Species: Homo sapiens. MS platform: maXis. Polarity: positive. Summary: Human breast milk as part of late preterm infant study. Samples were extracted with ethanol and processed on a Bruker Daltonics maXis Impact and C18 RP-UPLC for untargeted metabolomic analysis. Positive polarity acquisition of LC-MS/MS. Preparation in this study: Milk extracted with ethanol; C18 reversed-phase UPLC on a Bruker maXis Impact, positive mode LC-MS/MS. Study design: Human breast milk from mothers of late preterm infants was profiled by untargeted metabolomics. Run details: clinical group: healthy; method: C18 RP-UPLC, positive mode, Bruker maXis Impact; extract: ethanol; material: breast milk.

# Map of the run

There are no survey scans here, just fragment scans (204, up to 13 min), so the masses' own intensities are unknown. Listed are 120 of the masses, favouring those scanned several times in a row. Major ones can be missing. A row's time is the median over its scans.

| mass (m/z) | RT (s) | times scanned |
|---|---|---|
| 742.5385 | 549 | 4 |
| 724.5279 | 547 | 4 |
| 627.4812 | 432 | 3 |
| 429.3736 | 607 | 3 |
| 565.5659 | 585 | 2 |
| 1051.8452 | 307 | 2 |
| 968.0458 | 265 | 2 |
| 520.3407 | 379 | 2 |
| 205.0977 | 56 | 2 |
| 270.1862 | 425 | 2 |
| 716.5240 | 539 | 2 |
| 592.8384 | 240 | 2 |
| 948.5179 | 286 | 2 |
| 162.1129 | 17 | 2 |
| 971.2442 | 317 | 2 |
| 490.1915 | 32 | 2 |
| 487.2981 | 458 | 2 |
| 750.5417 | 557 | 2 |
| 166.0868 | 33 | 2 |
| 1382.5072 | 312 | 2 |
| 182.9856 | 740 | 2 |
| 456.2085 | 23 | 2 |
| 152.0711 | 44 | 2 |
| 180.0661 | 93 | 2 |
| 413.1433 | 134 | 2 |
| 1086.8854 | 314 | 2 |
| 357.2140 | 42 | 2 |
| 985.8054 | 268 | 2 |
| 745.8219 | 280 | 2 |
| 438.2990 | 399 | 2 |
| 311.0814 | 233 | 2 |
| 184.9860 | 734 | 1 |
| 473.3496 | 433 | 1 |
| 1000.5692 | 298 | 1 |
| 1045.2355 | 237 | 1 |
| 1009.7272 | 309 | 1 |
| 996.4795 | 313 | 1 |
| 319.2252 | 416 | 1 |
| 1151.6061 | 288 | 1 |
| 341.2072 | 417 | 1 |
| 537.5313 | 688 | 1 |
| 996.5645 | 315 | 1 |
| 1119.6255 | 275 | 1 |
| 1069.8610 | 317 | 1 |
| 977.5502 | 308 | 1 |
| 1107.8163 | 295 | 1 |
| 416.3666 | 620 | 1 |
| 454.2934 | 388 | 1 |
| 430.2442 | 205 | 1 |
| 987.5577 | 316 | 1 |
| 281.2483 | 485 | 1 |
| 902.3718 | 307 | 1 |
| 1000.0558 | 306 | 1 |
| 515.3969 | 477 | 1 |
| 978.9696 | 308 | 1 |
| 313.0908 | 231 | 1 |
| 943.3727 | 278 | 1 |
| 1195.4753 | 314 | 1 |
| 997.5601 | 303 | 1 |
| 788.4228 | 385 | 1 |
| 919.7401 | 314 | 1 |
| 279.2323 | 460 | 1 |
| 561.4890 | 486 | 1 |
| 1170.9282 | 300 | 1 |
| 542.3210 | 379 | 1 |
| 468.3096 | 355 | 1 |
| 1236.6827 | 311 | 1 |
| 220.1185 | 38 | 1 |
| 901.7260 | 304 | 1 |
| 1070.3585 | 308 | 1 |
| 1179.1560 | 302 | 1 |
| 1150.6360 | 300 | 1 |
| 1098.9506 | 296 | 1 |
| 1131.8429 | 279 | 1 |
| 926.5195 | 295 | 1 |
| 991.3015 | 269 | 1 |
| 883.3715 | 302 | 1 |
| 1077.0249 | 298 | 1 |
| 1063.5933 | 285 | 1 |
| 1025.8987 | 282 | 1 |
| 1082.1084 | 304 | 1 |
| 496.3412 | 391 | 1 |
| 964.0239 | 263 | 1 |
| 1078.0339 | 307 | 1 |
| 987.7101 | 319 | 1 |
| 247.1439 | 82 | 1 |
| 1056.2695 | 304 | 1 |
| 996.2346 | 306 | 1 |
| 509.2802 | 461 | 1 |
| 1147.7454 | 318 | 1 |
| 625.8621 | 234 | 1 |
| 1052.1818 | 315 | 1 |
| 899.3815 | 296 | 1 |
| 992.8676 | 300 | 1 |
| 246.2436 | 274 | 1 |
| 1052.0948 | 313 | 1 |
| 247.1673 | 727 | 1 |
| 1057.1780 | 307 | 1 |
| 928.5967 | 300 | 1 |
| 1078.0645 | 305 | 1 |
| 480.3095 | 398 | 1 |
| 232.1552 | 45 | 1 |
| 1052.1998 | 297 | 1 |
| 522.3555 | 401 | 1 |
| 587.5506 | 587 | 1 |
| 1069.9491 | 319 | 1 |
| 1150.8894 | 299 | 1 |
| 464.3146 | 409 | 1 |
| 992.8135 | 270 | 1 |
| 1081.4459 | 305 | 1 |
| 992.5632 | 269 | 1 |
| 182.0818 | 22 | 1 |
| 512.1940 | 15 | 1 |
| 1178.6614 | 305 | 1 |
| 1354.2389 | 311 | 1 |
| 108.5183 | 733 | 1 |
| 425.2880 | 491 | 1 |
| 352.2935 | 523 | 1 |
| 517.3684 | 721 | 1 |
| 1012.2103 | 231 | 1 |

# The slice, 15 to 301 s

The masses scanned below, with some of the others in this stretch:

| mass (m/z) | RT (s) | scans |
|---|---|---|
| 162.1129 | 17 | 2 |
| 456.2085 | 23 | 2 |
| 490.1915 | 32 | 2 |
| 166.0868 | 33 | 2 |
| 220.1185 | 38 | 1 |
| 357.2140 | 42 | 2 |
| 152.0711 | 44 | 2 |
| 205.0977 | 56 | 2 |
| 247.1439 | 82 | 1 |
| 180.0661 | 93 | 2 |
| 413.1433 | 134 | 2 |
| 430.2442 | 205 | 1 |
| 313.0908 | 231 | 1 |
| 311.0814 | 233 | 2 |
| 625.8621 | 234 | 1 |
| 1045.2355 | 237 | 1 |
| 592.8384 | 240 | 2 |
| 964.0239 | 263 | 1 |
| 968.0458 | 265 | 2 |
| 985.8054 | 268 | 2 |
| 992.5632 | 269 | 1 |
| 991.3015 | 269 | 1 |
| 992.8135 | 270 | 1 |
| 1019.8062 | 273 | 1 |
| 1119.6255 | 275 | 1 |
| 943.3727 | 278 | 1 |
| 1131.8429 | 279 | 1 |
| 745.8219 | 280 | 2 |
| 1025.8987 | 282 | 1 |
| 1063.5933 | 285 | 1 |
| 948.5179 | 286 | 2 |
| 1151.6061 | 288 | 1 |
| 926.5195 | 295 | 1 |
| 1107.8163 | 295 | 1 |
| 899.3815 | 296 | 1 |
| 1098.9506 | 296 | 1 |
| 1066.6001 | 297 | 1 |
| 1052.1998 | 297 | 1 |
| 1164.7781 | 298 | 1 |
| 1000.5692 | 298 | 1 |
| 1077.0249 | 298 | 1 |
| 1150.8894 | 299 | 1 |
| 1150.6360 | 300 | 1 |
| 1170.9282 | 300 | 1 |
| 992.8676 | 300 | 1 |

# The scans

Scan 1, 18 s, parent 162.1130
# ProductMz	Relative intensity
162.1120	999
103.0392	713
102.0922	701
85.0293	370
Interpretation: Composition C7H16NO3+; not identified further.
Assigned peaks:
- 85.0293 = C4H5O2+
- 102.0922 = C5H12NO+ (C2H4O2 lost)
- 103.0392 = C4H7O3+ (C3H9N lost)
- 162.1120 = C7H16NO3+ precursor

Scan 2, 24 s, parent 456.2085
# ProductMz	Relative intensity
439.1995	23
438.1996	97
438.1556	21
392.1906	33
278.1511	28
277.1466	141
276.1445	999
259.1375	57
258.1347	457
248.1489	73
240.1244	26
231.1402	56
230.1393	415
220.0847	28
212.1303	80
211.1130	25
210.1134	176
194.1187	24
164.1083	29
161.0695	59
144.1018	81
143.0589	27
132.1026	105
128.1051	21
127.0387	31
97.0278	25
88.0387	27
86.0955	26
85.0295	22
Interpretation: Likely formula C18H33NO12 ([M+H]+, ion C18H34NO12+).
Possible structures for C18H33NO12 [M+H]+ (probability):
- CC(C)CC(NCC1(O)OCC(O)C(OC2OC(CO)C(O)C(O)C2O)C1O)C(=O)O, p=23%
- CC(C)CC(NCC1(O)OC(CO)C(OC2OC(CO)C(O)C(O)C2O)C1O)C(=O)O, p=13%
- other, p=64%
Assigned peaks:
- 132.1026 = C6H14NO2+
- 144.1018 = C7H14NO2+
- 210.1134 = C11H16NO3+
- 230.1393 = C11H20NO4+
- 248.1489 = C11H22NO5+
- 258.1347 = C12H20NO5+ (C6H14O7 lost)
- 276.1445 = C12H22NO6+ (C6H12O6 lost)
- 438.1996 = C18H32NO11+ (H2O lost)

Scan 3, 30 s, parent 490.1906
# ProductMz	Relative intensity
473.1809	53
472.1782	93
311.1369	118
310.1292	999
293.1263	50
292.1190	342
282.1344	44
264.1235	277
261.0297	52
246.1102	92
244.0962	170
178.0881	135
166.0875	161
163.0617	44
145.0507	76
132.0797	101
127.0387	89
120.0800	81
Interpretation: Likely formula C21H31NO12 ([M+H]+, ion C21H32NO12+). Class: Carboxylic acids and derivatives.
Possible structures for C21H31NO12 [M+H]+ (probability):
- O=C(O)C(Cc1ccccc1)NCC1(O)OCC(O)C(OC2OC(CO)C(O)C(O)C2O)C1O, p=24%
- O=C(O)C(Cc1ccccc1)NCC1(O)OC(CO)C(OC2OC(CO)C(O)C(O)C2O)C1O (in silico), p=6%
- other, p=70%
Assigned peaks:
- 127.0387 = C6H7O3+
- 145.0507 = C6H9O4+
- 166.0875 = C9H12NO2+
- 264.1235 = C14H18NO4+
- 282.1344 = C14H20NO5+
- 292.1190 = C15H18NO5+ (C6H14O7 lost)
- 310.1292 = C15H20NO6+ (C6H12O6 lost)
- 311.1369 = C15H21NO6+•

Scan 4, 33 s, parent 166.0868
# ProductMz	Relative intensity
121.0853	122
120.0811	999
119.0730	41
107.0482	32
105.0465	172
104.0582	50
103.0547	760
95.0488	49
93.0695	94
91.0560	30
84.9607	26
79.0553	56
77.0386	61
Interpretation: Level 2: Phenylalanine | C9H11NO2 | [M+H]+ | NC(Cc1ccccc1)C(=O)O A positional isomer or stereoisomer could give the same spectrum. Belongs to Carboxylic acids and derivatives.
Assigned peaks:
- 79.0553 = C6H7+ (C3H5NO2 lost)
- 93.0695 = C7H9+ (C2H3NO2 lost)
- 95.0488 = C6H7O+ (C3H5NO lost)
- 103.0547 = C8H7+ (CH5NO2 lost)
- 120.0811 = C8H10N+ phenylalanine immonium

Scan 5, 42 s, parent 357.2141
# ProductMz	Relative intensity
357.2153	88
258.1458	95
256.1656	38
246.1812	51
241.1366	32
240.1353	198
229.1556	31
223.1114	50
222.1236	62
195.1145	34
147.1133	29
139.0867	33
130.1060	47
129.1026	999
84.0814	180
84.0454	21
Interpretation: Composition C16H29N4O5+; not identified further.
Possible structures (probability):
- Glu-Lys-Val, CC(C)C(NC(=O)C(CCCCN)NC(=O)C(N)CCC(=O)O)C(=O)O as [M+H-H2O]+, p=17%
- CC(C)C(NC(=O)C(CCCCN)NC(=O)C1CCC(=O)N1)C(=O)O as [M+H]+ (in silico), p=11%
- other, p=72%
Assigned peaks:
- 84.0814 = C5H10N+
- 129.1026 = C6H13N2O+
- 222.1236 = C11H16N3O2+ (C5H13NO3 lost)
- 240.1353 = C11H18N3O3+ (C5H11NO2 lost)
- 246.1812 = C11H24N3O3+ (C5H5NO2 lost)
- 258.1458 = C11H20N3O4+ (C5H9NO lost)
- 357.2153 = C16H29N4O5+ precursor

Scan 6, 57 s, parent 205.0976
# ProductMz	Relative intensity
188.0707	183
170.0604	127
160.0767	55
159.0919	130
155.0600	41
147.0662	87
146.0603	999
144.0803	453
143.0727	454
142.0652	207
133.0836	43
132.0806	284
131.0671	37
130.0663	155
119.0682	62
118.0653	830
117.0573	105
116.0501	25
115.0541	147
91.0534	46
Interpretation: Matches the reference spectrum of Tryptophan. Formula C11H12N2O2, ion [M+H]+, structure NC(Cc1c[nH]c2ccccc12)C(=O)O. Compound class: Indoles and derivatives.
Assigned peaks:
- 115.0541 = C9H7+ (C2H6N2O2 lost)
- 117.0573 = C8H7N+•
- 118.0653 = C8H8N+ (C3H5NO2 lost)
- 130.0663 = C9H8N+ indolylmethyl (quinolinium)
- 132.0806 = C9H10N+ (C2H3NO2 lost)
- 142.0652 = C10H8N+ (CH5NO2 lost)
- 143.0727 = C10H9N+•
- 144.0803 = C10H10N+ (CH3NO2 lost)
- 146.0603 = C9H8NO+ (C2H5NO lost)
- 159.0919 = C10H11N2+ tryptophan immonium
- 170.0604 = C11H8NO+ (H2O + NH3 lost)
- 188.0707 = C11H10NO2+ (NH3 lost)

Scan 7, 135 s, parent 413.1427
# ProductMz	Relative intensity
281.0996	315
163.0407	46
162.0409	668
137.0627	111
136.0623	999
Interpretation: C15H20N6O8, seen as [M+H]+. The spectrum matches N6-Threonylcarbamoyladenosine, CC(O)C(NC(=O)Nc1ncnc2c1ncn2C1OC(CO)C(O)C1O)C(=O)O (MSI level 2). (Purine nucleosides).
Assigned peaks:
- 136.0623 = C5H6N5+ protonated adenine
- 281.0996 = C10H13N6O4+ (C5H8O4 lost)

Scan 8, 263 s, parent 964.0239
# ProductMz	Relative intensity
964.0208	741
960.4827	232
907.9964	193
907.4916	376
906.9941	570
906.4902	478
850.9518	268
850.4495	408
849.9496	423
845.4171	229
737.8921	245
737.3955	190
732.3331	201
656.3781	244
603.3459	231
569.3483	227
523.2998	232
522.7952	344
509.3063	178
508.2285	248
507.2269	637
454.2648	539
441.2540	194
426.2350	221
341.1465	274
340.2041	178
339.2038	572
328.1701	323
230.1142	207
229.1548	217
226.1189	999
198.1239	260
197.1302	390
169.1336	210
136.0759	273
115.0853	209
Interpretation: By mass alone: 136.0759 C8H10NO+. Often a marker: 136.0759 (tyrosine immonium); isomers are possible. No formula scored well. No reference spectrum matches.

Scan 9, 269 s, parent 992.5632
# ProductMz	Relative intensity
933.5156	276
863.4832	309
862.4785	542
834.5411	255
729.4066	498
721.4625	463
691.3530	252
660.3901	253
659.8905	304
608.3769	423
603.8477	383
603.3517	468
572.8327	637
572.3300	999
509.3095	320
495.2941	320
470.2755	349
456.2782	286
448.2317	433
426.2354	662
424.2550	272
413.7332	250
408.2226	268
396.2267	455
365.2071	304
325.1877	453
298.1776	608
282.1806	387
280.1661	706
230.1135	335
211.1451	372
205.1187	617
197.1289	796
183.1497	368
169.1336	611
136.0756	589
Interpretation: No formula scored well. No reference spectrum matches.

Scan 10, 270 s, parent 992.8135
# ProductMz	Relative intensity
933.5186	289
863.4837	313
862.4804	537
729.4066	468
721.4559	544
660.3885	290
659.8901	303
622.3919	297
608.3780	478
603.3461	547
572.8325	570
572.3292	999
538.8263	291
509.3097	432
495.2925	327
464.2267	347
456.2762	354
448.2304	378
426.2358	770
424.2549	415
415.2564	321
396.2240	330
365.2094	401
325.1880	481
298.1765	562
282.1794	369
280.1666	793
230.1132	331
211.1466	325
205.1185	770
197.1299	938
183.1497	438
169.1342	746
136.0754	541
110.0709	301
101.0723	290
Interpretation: By mass alone: 169.1342 C9H17N2O+, 110.0709 C5H8N3+. Often a marker: 110.0709 (histidine immonium); isomers are possible. No formula scored well. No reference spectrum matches.

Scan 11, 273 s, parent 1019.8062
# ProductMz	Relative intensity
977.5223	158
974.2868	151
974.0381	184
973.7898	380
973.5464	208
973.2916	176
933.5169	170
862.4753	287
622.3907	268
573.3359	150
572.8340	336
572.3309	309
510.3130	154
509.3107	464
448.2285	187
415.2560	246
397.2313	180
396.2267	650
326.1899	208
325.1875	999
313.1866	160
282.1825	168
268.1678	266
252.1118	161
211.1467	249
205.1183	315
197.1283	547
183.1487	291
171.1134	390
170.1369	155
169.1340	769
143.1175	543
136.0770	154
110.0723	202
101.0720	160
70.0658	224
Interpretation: By mass alone: 171.1134 C8H15N2O2+, 169.1340 C9H17N2O+, 70.0658 C4H8N+. Often a marker: 70.0658 (proline immonium); isomers are possible. No formula scored well. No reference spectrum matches.

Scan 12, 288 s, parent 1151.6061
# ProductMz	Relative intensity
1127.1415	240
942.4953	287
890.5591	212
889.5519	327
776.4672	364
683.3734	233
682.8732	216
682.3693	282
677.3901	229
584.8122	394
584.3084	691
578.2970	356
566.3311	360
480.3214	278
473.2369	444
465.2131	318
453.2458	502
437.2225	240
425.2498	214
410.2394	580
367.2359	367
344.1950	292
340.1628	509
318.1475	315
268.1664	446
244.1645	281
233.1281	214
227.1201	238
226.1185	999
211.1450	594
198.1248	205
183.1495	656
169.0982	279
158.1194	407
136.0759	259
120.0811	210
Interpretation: By mass alone: 136.0759 C8H10NO+, 120.0811 C8H10N+. Often a marker: 136.0759 (tyrosine immonium), 120.0811 (phenylalanine immonium); isomers are possible. No formula scored well. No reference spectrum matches.

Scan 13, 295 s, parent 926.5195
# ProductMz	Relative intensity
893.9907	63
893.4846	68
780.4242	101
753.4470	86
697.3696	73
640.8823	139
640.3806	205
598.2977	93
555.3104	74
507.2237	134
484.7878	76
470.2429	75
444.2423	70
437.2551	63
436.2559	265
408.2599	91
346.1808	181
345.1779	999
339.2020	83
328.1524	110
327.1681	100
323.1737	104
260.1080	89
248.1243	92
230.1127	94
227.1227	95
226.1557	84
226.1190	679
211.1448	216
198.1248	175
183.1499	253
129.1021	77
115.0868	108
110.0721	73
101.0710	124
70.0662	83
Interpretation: By mass alone: 115.0868 C5H11N2O+, 101.0710 C4H9N2O+. No formula scored well. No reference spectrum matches.

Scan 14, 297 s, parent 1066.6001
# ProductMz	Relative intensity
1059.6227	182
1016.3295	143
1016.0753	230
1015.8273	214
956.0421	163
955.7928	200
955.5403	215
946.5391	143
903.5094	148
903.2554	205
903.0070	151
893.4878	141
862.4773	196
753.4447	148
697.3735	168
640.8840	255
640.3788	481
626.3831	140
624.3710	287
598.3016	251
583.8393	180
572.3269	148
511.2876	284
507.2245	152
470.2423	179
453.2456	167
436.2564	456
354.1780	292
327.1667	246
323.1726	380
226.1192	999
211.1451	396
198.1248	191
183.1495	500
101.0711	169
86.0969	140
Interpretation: By mass alone: 101.0711 C4H9N2O+, 86.0969 C5H12N+. No formula scored well. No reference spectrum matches.

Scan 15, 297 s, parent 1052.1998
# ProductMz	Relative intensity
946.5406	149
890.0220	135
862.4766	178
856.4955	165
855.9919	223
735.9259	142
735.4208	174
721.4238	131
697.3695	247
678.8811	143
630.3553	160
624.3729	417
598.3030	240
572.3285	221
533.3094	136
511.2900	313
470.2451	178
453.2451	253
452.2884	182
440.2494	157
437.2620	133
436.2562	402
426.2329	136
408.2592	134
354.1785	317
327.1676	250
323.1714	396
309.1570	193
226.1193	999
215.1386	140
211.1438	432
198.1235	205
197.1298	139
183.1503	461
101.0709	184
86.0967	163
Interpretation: By mass alone: 101.0709 C4H9N2O+, 86.0967 C5H12N+. Often a marker: 86.0967 (leucine or isoleucine immonium); isomers are possible. No formula scored well. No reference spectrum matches.

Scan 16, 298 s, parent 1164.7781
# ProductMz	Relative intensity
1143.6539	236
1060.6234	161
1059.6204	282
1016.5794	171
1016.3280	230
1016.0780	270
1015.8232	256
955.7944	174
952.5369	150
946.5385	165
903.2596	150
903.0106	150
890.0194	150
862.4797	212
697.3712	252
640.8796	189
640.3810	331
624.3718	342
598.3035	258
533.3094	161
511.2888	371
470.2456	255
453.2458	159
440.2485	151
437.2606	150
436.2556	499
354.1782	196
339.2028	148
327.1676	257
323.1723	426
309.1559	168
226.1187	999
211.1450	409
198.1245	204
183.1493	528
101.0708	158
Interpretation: Likely formula C56H98N12O13 ([M+NH4]+, ion C56H102N13O13+).
Assigned peaks:
- 101.0708 = C4H9N2O+
- 198.1245 = C9H16N3O2+
- 211.1450 = C11H19N2O2+
- 946.5385 = C46H74N8O13+•
- 952.5369 = C42H72N12O13+•
- 955.7944 = C52H99N12O4+

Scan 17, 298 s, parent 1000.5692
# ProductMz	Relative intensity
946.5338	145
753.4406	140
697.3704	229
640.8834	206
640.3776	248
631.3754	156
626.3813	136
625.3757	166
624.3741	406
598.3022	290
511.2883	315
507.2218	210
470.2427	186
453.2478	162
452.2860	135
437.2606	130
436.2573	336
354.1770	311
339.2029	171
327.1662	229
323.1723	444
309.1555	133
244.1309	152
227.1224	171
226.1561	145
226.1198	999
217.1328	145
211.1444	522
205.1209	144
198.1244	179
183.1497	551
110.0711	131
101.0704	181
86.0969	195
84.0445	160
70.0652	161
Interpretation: Best ion formula, uncertain: C44H78N11O15+.
Assigned peaks:
- 70.0652 = C4H8N+
- 84.0445 = C4H6NO+
- 86.0969 = C5H12N+
- 101.0704 = C4H9N2O+
- 110.0711 = C5H8N3+
- 198.1244 = C9H16N3O2+
- 205.1209 = C9H13N6+
- 211.1444 = C11H19N2O2+
- 217.1328 = C11H15N5+•
- 226.1561 = C11H20N3O2+
- 244.1309 = C11H14N7+
- 697.3704 = C22H53N10O15+
- 946.5338 = C41H74N10O15+•

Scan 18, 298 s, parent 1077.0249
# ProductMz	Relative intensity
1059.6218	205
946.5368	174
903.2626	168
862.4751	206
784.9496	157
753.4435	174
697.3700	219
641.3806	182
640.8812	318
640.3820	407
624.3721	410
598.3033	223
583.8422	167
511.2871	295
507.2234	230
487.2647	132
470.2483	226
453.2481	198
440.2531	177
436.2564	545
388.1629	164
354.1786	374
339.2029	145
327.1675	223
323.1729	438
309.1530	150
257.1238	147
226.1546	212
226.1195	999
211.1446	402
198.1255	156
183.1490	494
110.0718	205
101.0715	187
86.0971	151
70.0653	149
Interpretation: By mass alone: 110.0718 C5H8N3+, 101.0715 C4H9N2O+, 86.0971 C5H12N+, 70.0653 C4H8N+. Often a marker: 110.0718 (histidine immonium), 86.0971 (leucine or isoleucine immonium); isomers are possible. No formula scored well. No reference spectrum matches.

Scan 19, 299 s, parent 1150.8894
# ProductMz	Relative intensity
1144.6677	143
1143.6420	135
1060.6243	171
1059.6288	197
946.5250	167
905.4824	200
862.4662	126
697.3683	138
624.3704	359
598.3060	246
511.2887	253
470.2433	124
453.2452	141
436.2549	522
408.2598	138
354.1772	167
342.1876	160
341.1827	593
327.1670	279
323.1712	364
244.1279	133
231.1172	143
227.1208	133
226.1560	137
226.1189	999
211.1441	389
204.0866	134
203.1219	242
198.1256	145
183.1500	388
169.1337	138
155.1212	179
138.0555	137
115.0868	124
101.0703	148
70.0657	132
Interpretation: By mass alone: 138.0555 C7H8NO2+, 115.0868 C5H11N2O+, 70.0657 C4H8N+. No formula scored well. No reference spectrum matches.

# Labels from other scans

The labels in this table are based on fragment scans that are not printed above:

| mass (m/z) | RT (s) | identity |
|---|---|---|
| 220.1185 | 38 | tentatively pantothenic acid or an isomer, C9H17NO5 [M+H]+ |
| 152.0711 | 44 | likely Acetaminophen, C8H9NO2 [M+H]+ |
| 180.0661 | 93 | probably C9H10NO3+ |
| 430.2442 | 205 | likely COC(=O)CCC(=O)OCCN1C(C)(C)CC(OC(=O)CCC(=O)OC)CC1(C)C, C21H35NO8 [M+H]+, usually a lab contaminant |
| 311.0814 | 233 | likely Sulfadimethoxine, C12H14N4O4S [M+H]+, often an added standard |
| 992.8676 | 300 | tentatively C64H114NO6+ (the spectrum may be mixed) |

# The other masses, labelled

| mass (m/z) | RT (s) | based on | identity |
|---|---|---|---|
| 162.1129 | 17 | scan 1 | C7H16NO3+ |
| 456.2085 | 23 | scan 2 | probably C18H33NO12 [M+H]+ |
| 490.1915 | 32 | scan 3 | probably C21H31NO12 [M+H]+ |
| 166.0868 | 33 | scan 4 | putatively Phenylalanine, C9H11NO2 [M+H]+ |
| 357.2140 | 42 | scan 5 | C16H29N4O5+ |
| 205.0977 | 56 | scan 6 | putatively Tryptophan, C11H12N2O2 [M+H]+ |
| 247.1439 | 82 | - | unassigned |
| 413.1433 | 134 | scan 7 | putatively N6-Threonylcarbamoyladenosine, C15H20N6O8 [M+H]+ |
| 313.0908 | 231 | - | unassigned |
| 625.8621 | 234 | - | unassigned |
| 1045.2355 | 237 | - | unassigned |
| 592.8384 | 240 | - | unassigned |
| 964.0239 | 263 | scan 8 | unassigned |
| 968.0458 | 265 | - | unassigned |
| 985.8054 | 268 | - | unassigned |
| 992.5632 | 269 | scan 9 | unassigned |
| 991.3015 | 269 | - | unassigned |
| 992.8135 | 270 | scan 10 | unassigned |
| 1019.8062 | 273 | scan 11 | unassigned |
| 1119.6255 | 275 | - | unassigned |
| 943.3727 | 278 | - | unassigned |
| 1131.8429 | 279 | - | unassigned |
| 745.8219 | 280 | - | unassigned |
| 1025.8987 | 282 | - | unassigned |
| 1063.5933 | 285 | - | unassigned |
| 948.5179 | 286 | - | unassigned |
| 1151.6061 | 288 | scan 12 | unassigned |
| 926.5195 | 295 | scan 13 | unassigned |
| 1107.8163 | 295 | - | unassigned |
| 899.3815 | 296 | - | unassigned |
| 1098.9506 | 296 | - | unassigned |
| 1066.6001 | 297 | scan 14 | unassigned |
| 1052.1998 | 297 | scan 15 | unassigned |
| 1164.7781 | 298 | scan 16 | probably C56H98N12O13 [M+NH4]+ |
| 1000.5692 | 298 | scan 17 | tentatively C44H78N11O15+ |
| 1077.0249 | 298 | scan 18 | unassigned |
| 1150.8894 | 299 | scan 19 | unassigned |
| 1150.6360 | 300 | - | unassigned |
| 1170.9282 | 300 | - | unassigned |